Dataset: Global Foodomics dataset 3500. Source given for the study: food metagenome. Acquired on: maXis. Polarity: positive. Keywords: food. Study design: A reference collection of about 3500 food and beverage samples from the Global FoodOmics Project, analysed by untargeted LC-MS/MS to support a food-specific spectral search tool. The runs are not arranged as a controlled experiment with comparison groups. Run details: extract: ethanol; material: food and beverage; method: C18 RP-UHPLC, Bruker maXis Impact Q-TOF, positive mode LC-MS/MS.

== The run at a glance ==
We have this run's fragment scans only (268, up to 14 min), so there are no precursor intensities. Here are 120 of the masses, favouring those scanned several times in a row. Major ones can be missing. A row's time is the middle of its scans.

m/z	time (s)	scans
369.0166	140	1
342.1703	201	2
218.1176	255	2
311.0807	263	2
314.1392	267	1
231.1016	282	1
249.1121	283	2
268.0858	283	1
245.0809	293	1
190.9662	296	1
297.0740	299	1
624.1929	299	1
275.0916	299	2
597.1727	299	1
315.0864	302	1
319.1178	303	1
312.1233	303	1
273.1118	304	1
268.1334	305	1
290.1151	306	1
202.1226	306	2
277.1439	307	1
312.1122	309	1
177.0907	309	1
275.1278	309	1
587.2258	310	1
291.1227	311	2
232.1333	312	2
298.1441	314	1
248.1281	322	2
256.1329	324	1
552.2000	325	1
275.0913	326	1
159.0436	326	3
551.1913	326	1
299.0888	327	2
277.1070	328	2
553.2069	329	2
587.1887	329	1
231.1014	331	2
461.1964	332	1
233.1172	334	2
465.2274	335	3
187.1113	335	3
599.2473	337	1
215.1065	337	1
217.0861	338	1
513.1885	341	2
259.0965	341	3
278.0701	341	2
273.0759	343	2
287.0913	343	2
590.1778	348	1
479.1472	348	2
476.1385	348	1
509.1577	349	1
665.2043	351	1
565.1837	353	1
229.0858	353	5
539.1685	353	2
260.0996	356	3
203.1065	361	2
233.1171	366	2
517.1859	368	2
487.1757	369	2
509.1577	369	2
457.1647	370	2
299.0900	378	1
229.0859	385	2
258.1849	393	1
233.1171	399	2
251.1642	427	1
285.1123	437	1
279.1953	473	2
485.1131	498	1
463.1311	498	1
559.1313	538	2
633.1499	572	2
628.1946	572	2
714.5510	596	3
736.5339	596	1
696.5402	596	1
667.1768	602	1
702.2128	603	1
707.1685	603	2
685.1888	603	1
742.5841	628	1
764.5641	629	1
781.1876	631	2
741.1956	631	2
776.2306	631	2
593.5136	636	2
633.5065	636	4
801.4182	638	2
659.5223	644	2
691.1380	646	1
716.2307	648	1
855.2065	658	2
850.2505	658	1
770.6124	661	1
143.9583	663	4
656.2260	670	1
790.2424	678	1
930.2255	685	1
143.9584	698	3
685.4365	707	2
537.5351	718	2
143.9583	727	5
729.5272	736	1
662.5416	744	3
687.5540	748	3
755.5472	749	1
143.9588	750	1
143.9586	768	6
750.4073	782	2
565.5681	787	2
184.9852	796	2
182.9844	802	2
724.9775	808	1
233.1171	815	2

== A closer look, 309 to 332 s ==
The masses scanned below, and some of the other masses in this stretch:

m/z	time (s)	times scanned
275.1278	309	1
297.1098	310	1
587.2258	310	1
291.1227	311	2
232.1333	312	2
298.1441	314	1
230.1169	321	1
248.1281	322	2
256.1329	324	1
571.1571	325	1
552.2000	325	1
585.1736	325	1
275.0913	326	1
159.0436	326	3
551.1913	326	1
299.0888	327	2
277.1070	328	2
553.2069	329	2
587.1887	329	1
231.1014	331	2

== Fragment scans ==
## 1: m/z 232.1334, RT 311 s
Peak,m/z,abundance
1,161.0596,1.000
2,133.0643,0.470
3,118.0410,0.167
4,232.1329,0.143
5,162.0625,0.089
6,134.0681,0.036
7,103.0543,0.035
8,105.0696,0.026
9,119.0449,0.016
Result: The ion is C14H18NO2+. (p = 1.00). Class: Cinnamic acids and derivatives.
Assigned peaks: 118.0410: C8H6O+•; 133.0643: C9H9O+ (C5H9NO lost); 161.0596: C10H9O2+ (C4H9N lost); 232.1329: precursor

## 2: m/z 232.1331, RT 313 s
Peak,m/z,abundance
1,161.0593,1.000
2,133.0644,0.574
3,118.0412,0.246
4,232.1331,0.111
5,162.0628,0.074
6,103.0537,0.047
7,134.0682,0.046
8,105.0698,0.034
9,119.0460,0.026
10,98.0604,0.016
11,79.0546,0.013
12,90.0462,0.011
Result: The ion is C14H18NO2+. (p = 1.00). Class: Cinnamic acids and derivatives.
Assigned peaks: 103.0537: C8H7+ (C6H11NO2 lost); 118.0412: C8H6O+•; 133.0644: C9H9O+ (C5H9NO lost); 161.0593: C10H9O2+ (C4H9N lost); 232.1331: precursor

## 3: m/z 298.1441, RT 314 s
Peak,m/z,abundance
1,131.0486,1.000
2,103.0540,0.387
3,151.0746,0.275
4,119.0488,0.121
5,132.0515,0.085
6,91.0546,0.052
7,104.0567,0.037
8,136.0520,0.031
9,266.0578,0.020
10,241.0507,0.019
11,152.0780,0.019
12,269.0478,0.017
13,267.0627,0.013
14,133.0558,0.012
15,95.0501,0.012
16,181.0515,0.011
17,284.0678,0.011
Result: The ion is C18H20NO3+. (p = 1.00).
Assigned peaks: 91.0546: C7H7+; 103.0540: C8H7+ (C10H13NO3 lost); 119.0488: C8H7O+ (C10H13NO2 lost); 131.0486: C9H7O+ (C9H13NO2 lost); 151.0746: C9H11O2+ (C9H9NO lost)

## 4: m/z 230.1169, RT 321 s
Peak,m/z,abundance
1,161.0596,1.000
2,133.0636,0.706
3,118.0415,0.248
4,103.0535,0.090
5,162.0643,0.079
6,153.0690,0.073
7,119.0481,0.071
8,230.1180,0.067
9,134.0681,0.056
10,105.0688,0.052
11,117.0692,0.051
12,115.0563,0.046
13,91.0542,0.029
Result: Best ion formula, uncertain: C14H16NO2+. (p = 0.83).
Assigned peaks: 103.0535: C8H7+ (C6H9NO2 lost); 105.0688: C8H9+ (C6H7NO2 lost); 117.0692: C9H9+ (C5H7NO2 lost); 118.0415: C8H6O+•; 119.0481: C8H7O+ (C6H9NO lost); 133.0636: C9H9O+ (C5H7NO lost); 153.0690: C12H9+ (C2H7NO2 lost); 161.0596: C10H9O2+ (C4H7N lost); 230.1180: precursor

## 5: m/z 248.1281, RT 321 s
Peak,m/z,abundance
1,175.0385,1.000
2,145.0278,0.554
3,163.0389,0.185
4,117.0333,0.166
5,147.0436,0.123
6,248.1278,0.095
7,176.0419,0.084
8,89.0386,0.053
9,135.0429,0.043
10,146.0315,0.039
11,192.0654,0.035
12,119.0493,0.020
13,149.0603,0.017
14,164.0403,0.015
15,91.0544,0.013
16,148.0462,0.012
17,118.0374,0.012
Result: The ion is C14H18NO3+. (p = 1.00). Class: Benzodioxoles.
Assigned peaks: 89.0386: C7H5+ (C7H13NO3 lost); 117.0333: C8H5O+ (C6H13NO2 lost); 135.0429: C8H7O2+ (C6H11NO lost); 145.0278: C9H5O2+ (C5H13NO lost); 147.0436: C9H7O2+ (C5H11NO lost); 163.0389: C9H7O3+ (C5H11N lost); 175.0385: C10H7O3+ (C4H11N lost); 248.1278: precursor

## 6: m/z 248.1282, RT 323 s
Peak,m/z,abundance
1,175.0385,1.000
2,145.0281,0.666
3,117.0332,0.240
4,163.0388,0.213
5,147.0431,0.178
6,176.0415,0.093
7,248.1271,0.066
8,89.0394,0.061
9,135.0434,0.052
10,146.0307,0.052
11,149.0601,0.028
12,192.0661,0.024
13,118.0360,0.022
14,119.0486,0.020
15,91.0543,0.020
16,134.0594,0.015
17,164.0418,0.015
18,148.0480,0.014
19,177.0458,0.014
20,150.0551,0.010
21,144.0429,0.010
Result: The ion is C14H18NO3+. (p = 1.00). Class: Benzodioxoles.
Assigned peaks: 89.0394: C7H5+ (C7H13NO3 lost); 117.0332: C8H5O+ (C6H13NO2 lost); 135.0434: C8H7O2+ (C6H11NO lost); 145.0281: C9H5O2+ (C5H13NO lost); 147.0431: C9H7O2+ (C5H11NO lost); 163.0388: C9H7O3+ (C5H11N lost); 175.0385: C10H7O3+ (C4H11N lost); 248.1271: precursor

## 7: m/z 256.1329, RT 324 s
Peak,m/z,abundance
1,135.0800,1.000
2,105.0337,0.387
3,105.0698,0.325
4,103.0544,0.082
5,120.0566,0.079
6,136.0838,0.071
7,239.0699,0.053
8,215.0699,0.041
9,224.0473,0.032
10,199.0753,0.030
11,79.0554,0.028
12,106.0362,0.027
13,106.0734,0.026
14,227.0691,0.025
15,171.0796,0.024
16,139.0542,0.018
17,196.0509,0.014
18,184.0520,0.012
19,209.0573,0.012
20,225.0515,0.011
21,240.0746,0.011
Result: The ion is C16H18NO2+. (p = 1.00).
Assigned peaks: 103.0544: C8H7+ (C8H11NO2 lost); 105.0337: C7H5O+ (C9H13NO lost); 105.0698: C8H9+ (C8H9NO2 lost); 135.0800: C9H11O+ (C7H7NO lost)

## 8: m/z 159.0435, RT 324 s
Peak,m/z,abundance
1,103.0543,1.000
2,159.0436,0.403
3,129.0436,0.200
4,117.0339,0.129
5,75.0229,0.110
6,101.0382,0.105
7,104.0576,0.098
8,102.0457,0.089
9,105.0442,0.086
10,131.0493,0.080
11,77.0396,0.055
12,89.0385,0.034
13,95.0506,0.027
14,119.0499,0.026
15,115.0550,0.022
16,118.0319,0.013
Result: Best ion formula, uncertain: C10H7O2+. May be an in-source fragment. (p = 0.64).
Assigned peaks: 101.0382: C8H5+ (C2H2O2 lost); 103.0543: C8H7+ (C2O2 lost); 117.0339: C8H5O+ (C2H2O lost); 131.0493: C9H7O+ (CO lost); 159.0436: precursor

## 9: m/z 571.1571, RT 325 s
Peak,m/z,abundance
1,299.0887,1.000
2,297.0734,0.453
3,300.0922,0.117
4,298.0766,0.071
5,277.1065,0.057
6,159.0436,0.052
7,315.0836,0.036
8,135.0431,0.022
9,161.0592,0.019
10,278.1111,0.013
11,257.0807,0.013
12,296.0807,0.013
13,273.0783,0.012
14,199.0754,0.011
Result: Tentative formulas, best first: C30H28NaO10+ 0.75. Top candidate: [M+Na]+ of C30H28O10. If C30H28NaO10+: assigned ions: 299.0887 C15H16NaO5+, 297.0734 C15H14NaO5+, 277.1065 C15H17O5+, 159.0436 C10H7O2+. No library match.

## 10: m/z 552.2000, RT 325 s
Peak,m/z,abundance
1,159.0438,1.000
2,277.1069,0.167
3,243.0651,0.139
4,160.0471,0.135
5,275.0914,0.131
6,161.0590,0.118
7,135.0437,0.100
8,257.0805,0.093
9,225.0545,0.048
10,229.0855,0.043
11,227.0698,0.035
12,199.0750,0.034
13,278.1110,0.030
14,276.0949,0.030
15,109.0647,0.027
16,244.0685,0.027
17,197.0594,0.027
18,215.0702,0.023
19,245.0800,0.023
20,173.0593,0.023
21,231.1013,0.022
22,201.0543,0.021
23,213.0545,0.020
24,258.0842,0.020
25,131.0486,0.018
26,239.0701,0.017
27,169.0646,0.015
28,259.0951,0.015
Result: Tentative formulas, best first: C19H35N3NaO14+ 0.12. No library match.

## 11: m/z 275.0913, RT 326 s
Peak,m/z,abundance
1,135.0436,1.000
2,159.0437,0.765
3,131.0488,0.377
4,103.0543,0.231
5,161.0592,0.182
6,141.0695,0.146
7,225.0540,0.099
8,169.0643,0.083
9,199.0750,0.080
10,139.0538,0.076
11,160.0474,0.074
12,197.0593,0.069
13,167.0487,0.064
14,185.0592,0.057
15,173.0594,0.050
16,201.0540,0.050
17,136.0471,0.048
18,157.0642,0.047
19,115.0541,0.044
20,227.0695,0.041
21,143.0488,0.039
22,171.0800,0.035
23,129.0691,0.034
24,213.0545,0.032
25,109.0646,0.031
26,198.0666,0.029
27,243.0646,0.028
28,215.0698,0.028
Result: Formula C15H14O5, ion [M+H]+. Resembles methysticin (COC1=CC(=O)OC(C=Cc2ccc3c(c2)OCO3)C1) but not peak for peak; possibly an isomer. Class: Kavalactones.
Assigned peaks: 103.0543: C8H7+ (C7H8O5 lost); 109.0646: C7H9O+ (C8H6O4 lost); 115.0541: C9H7+ (C6H8O5 lost); 129.0691: C10H9+ (C5H6O5 lost); 131.0488: C9H7O+ (C6H8O4 lost); 135.0436: C8H7O2+ (C7H8O3 lost); 139.0538: C11H7+ (C4H8O5 lost); 141.0695: C11H9+ (C4H6O5 lost); 143.0488: C10H7O+ (C5H8O4 lost); 157.0642: C11H9O+ (C4H6O4 lost); 159.0437: C10H7O2+ (C5H8O3 lost); 167.0487: C12H7O+ (C3H8O4 lost); 169.0643: C12H9O+ (C3H6O4 lost); 171.0800: C12H11O+ (C3H4O4 lost); 173.0594: C11H9O2+ (C4H6O3 lost); 185.0592: C12H9O2+ (C3H6O3 lost); 197.0593: C13H9O2+ (C2H6O3 lost); 199.0750: C13H11O2+ (C2H4O3 lost); 201.0540: C12H9O3+ (C3H6O2 lost); 213.0545: C13H9O3+ (C2H6O2 lost); 215.0698: C13H11O3+ (C2H4O2 lost); 225.0540: C14H9O3+; 227.0695: C14H11O3+ (CH4O2 lost)

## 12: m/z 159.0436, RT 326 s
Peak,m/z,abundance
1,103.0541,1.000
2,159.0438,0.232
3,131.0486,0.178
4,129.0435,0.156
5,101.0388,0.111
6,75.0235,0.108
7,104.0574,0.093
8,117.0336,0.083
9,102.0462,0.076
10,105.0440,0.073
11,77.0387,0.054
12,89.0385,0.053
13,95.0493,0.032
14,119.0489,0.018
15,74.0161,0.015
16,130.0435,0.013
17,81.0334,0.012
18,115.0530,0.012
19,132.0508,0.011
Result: Best ion formula, uncertain: C10H7O2+. May be an in-source fragment. (p = 0.50).
Assigned peaks: 77.0387: C6H5+ (C4H2O2 lost); 89.0385: C7H5+ (C3H2O2 lost); 101.0388: C8H5+ (C2H2O2 lost); 103.0541: C8H7+ (C2O2 lost); 117.0336: C8H5O+ (C2H2O lost); 131.0486: C9H7O+ (CO lost); 159.0438: precursor

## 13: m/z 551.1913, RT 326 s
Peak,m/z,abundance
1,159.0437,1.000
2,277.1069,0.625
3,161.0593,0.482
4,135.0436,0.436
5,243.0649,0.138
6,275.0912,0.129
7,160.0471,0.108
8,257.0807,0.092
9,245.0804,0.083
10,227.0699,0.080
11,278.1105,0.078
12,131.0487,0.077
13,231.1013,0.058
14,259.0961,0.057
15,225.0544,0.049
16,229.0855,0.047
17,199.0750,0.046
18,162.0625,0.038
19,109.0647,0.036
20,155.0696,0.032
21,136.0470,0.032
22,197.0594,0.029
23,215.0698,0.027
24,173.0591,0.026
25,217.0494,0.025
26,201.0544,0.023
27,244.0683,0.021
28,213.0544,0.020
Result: Tentative formulas, best first: C22H35N2O12S+ 0.33. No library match.

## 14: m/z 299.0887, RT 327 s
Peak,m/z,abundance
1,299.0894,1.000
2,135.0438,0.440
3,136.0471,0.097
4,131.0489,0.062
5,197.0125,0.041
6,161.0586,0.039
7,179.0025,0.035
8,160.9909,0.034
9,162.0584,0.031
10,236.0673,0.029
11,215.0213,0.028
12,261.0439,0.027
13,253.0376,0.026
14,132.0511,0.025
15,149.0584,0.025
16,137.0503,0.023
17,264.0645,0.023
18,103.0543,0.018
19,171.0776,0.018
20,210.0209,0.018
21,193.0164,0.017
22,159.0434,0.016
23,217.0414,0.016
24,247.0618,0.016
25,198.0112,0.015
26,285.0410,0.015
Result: [M+Na]+ of C15H16O5, probably 7,8-dihydromethysticin, COC1=CC(=O)OC(CCc2ccc3c(c2)OCO3)C1. (p = 0.82).
Assigned peaks: 103.0543: C8H7+ (C7H9NaO5 lost); 131.0489: C9H7O+ (C6H9NaO4 lost); 135.0438: C8H7O2+ methylenedioxybenzyl or methoxybenzoyl; 149.0584: C9H9O2+ (piece *CCc1ccc2c(c1)OCO2); 161.0586: C10H9O2+ (C5H7NaO3 lost); 171.0776: C10H12NaO+ (C5H4O4 lost); 299.0894: precursor
Candidates for C15H16O5 [M+Na]+, with the chance of each: 0.82 7,8-dihydromethysticin, COC1=CC(=O)OC(CCc2ccc3c(c2)OCO3)C1; 0.18 something else

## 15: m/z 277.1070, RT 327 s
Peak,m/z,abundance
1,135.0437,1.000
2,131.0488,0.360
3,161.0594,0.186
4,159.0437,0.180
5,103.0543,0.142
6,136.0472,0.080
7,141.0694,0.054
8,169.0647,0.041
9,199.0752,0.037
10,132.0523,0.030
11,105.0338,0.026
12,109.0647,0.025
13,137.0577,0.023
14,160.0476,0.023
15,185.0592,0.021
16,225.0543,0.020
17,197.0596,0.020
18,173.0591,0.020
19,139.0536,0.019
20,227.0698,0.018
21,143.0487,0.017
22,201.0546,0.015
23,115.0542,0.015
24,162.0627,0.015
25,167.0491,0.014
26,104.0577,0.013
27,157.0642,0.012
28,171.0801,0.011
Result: Comes out with scan 14, and together they fit one molecule, C15H16O5, as [M+Na]+ there and [M+H]+ here. [M+H]+ of 7,8-dihydromethysticin (C15H16O5); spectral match. COC1=CC(=O)OC(CCc2ccc3c(c2)OCO3)C1.
Assigned peaks: 103.0543: C8H7+ (C7H10O5 lost); 105.0338: C7H5O+ (C8H12O4 lost); 109.0647: C7H9O+ (C8H8O4 lost); 131.0488: C9H7O+ (C6H10O4 lost); 135.0437: C8H7O2+ methylenedioxybenzyl or methoxybenzoyl; 141.0694: C11H9+ (C4H8O5 lost); 143.0487: C10H7O+ (C5H10O4 lost); 159.0437: C10H7O2+ (C5H10O3 lost); 161.0594: C10H9O2+ (C5H8O3 lost); 169.0647: C12H9O+ (C3H8O4 lost); 173.0591: C11H9O2+ (C4H8O3 lost); 185.0592: C12H9O2+ (C3H8O3 lost); 197.0596: C13H9O2+; 199.0752: C13H11O2+ (C2H6O3 lost); 227.0698: C14H11O3+

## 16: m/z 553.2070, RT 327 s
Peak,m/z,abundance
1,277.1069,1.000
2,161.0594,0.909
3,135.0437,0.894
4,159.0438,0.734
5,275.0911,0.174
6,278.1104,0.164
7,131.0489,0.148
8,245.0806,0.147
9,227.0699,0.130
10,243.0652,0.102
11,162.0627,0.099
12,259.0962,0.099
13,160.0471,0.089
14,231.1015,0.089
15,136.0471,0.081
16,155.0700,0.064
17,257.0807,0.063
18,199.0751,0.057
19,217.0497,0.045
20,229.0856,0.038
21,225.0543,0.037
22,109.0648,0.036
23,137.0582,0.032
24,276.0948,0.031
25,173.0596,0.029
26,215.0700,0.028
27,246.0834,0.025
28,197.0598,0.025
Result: Comes out with scan 14, and the two masses fit one molecule, C15H16O5, as [M+Na]+ there and [2M+H]+ here. So this ion is probably C30H33O10+.
Assigned peaks: 131.0489: C9H7O+; 135.0437: C8H7O2+; 155.0700: C8H11O3+; 159.0438: C10H7O2+; 161.0594: C10H9O2+; 199.0751: C13H11O2+; 217.0497: C12H9O4+; 227.0699: C14H11O3+; 231.1015: C14H15O3+; 243.0652: C14H11O4+; 245.0806: C14H13O4+; 257.0807: C15H13O4+; 259.0962: C15H15O4+; 275.0911: C15H15O5+; 277.1069: C15H17O5+

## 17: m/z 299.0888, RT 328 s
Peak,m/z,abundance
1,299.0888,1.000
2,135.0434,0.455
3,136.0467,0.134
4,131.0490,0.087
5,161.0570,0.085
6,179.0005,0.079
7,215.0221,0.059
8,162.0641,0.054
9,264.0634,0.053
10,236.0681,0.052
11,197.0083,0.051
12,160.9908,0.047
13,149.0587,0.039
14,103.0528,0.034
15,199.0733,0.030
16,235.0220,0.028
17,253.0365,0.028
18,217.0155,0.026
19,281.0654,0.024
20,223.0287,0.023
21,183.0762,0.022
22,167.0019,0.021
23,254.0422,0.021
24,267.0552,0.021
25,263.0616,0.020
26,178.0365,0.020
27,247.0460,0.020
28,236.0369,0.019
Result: [M+Na]+ of C15H16O5, probably 7,8-dihydromethysticin, COC1=CC(=O)OC(CCc2ccc3c(c2)OCO3)C1. (p = 0.81).
Assigned peaks: 131.0490: C9H7O+ (C6H9NaO4 lost); 135.0434: C8H7O2+ methylenedioxybenzyl or methoxybenzoyl; 149.0587: C9H9O2+ (piece *CCc1ccc2c(c1)OCO2); 161.0570: C8H10NaO2+ (C7H6O3 lost); 199.0733: C11H12NaO2+ (C4H4O3 lost); 236.0681: C12H12O5+•; 299.0888: precursor
Candidates for C15H16O5 [M+Na]+, with the chance of each: 0.81 7,8-dihydromethysticin, COC1=CC(=O)OC(CCc2ccc3c(c2)OCO3)C1; 0.19 something else

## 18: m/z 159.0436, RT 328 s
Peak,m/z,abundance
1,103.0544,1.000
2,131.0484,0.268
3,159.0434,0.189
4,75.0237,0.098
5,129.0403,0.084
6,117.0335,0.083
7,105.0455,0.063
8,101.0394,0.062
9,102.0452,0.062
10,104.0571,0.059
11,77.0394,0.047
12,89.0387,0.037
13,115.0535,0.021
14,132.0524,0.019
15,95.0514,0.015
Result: The ion is C10H7O2+. (p = 1.00).
Assigned peaks: 77.0394: C6H5+ (C4H2O2 lost); 103.0544: C8H7+ (C2O2 lost); 117.0335: C8H5O+ (C2H2O lost); 131.0484: C9H7O+ (CO lost); 159.0434: precursor

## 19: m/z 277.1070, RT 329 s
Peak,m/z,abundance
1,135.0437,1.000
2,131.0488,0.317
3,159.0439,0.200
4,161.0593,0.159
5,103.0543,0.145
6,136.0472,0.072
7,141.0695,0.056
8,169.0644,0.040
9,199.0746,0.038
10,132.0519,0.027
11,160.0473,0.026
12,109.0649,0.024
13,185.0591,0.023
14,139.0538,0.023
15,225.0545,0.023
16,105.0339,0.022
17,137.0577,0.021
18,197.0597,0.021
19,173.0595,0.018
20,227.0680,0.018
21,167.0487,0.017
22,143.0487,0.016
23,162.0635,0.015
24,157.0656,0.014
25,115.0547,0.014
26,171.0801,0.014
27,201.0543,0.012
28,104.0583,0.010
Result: Elutes with scan 14, and the two masses fit one molecule, C15H16O5, as [M+Na]+ there and [M+H]+ here. [M+H]+ of 7,8-dihydromethysticin (C15H16O5); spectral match. COC1=CC(=O)OC(CCc2ccc3c(c2)OCO3)C1. (Phenylpropanoids and polyketides > Kavalactones).
Assigned peaks: 103.0543: C8H7+ (C7H10O5 lost); 105.0339: C7H5O+ (C8H12O4 lost); 109.0649: C7H9O+ (C8H8O4 lost); 131.0488: C9H7O+ (C6H10O4 lost); 135.0437: C8H7O2+ methylenedioxybenzyl or methoxybenzoyl; 141.0695: C11H9+ (C4H8O5 lost); 143.0487: C10H7O+ (C5H10O4 lost); 159.0439: C10H7O2+ (C5H10O3 lost); 161.0593: C10H9O2+ (C5H8O3 lost); 169.0644: C12H9O+ (C3H8O4 lost); 173.0595: C11H9O2+ (C4H8O3 lost); 185.0591: C12H9O2+ (C3H8O3 lost); 197.0597: C13H9O2+; 199.0746: C13H11O2+ (C2H6O3 lost)

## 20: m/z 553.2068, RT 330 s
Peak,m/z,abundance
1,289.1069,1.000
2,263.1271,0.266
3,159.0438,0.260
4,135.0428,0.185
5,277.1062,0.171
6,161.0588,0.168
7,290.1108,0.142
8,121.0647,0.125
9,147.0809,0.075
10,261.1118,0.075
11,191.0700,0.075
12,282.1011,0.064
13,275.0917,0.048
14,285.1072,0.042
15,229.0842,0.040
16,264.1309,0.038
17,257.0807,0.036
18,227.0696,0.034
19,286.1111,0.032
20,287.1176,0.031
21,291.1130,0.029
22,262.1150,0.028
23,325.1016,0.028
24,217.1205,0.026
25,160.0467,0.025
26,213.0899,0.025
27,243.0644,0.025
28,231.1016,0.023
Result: Appears at about the same time as scan 14, and together they fit one molecule, C15H16O5, as [M+Na]+ there and [2M+H]+ here. So this ion is probably C30H33O10+.
Assigned peaks: 121.0647: C8H9O+; 135.0428: C8H7O2+; 147.0809: C10H11O+; 159.0438: C10H7O2+; 161.0588: C10H9O2+; 191.0700: C11H11O3+; 261.1118: C15H17O4+; 263.1271: C15H19O4+; 275.0917: C15H15O5+; 277.1062: C15H17O5+; 289.1069: C16H17O5+

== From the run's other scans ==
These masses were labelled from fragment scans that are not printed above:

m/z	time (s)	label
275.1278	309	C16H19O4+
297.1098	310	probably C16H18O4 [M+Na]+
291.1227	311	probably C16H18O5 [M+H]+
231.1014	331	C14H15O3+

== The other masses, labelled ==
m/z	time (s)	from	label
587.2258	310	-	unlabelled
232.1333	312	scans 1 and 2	C14H18NO2+
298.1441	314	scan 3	C18H20NO3+
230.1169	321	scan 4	tentatively C14H16NO2+
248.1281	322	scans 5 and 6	C14H18NO3+
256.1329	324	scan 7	C16H18NO2+
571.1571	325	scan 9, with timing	probably [2M+Na]+ of the molecule that gives 275.0913 (tentatively methysticin or an isomer)
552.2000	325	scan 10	unlabelled
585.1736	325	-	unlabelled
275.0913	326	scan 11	tentatively methysticin or an isomer, C15H14O5 [M+H]+
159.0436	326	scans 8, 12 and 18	tentatively C10H7O2+
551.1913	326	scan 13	unlabelled
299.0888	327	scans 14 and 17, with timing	probably [M+Na]+ of the molecule that gives 277.1070 (putatively 7,8-dihydromethysticin)
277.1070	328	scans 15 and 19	putatively 7,8-dihydromethysticin, C15H16O5 [M+H]+
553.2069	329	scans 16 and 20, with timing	probably [2M+H]+ of the molecule that gives 277.1070 (putatively 7,8-dihydromethysticin)
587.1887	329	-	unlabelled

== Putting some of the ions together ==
- At 326 s, 2 masses probably come from one molecule, tentatively methysticin or an isomer (C15H14O5): 275.0913 [M+H]+ and 571.1571 [2M+Na]+.
- At 328 s, 3 masses probably come from one molecule, putatively 7,8-dihydromethysticin (C15H16O5): 277.1070 [M+H]+, 299.0888 [M+Na]+ and 553.2069 [2M+H]+.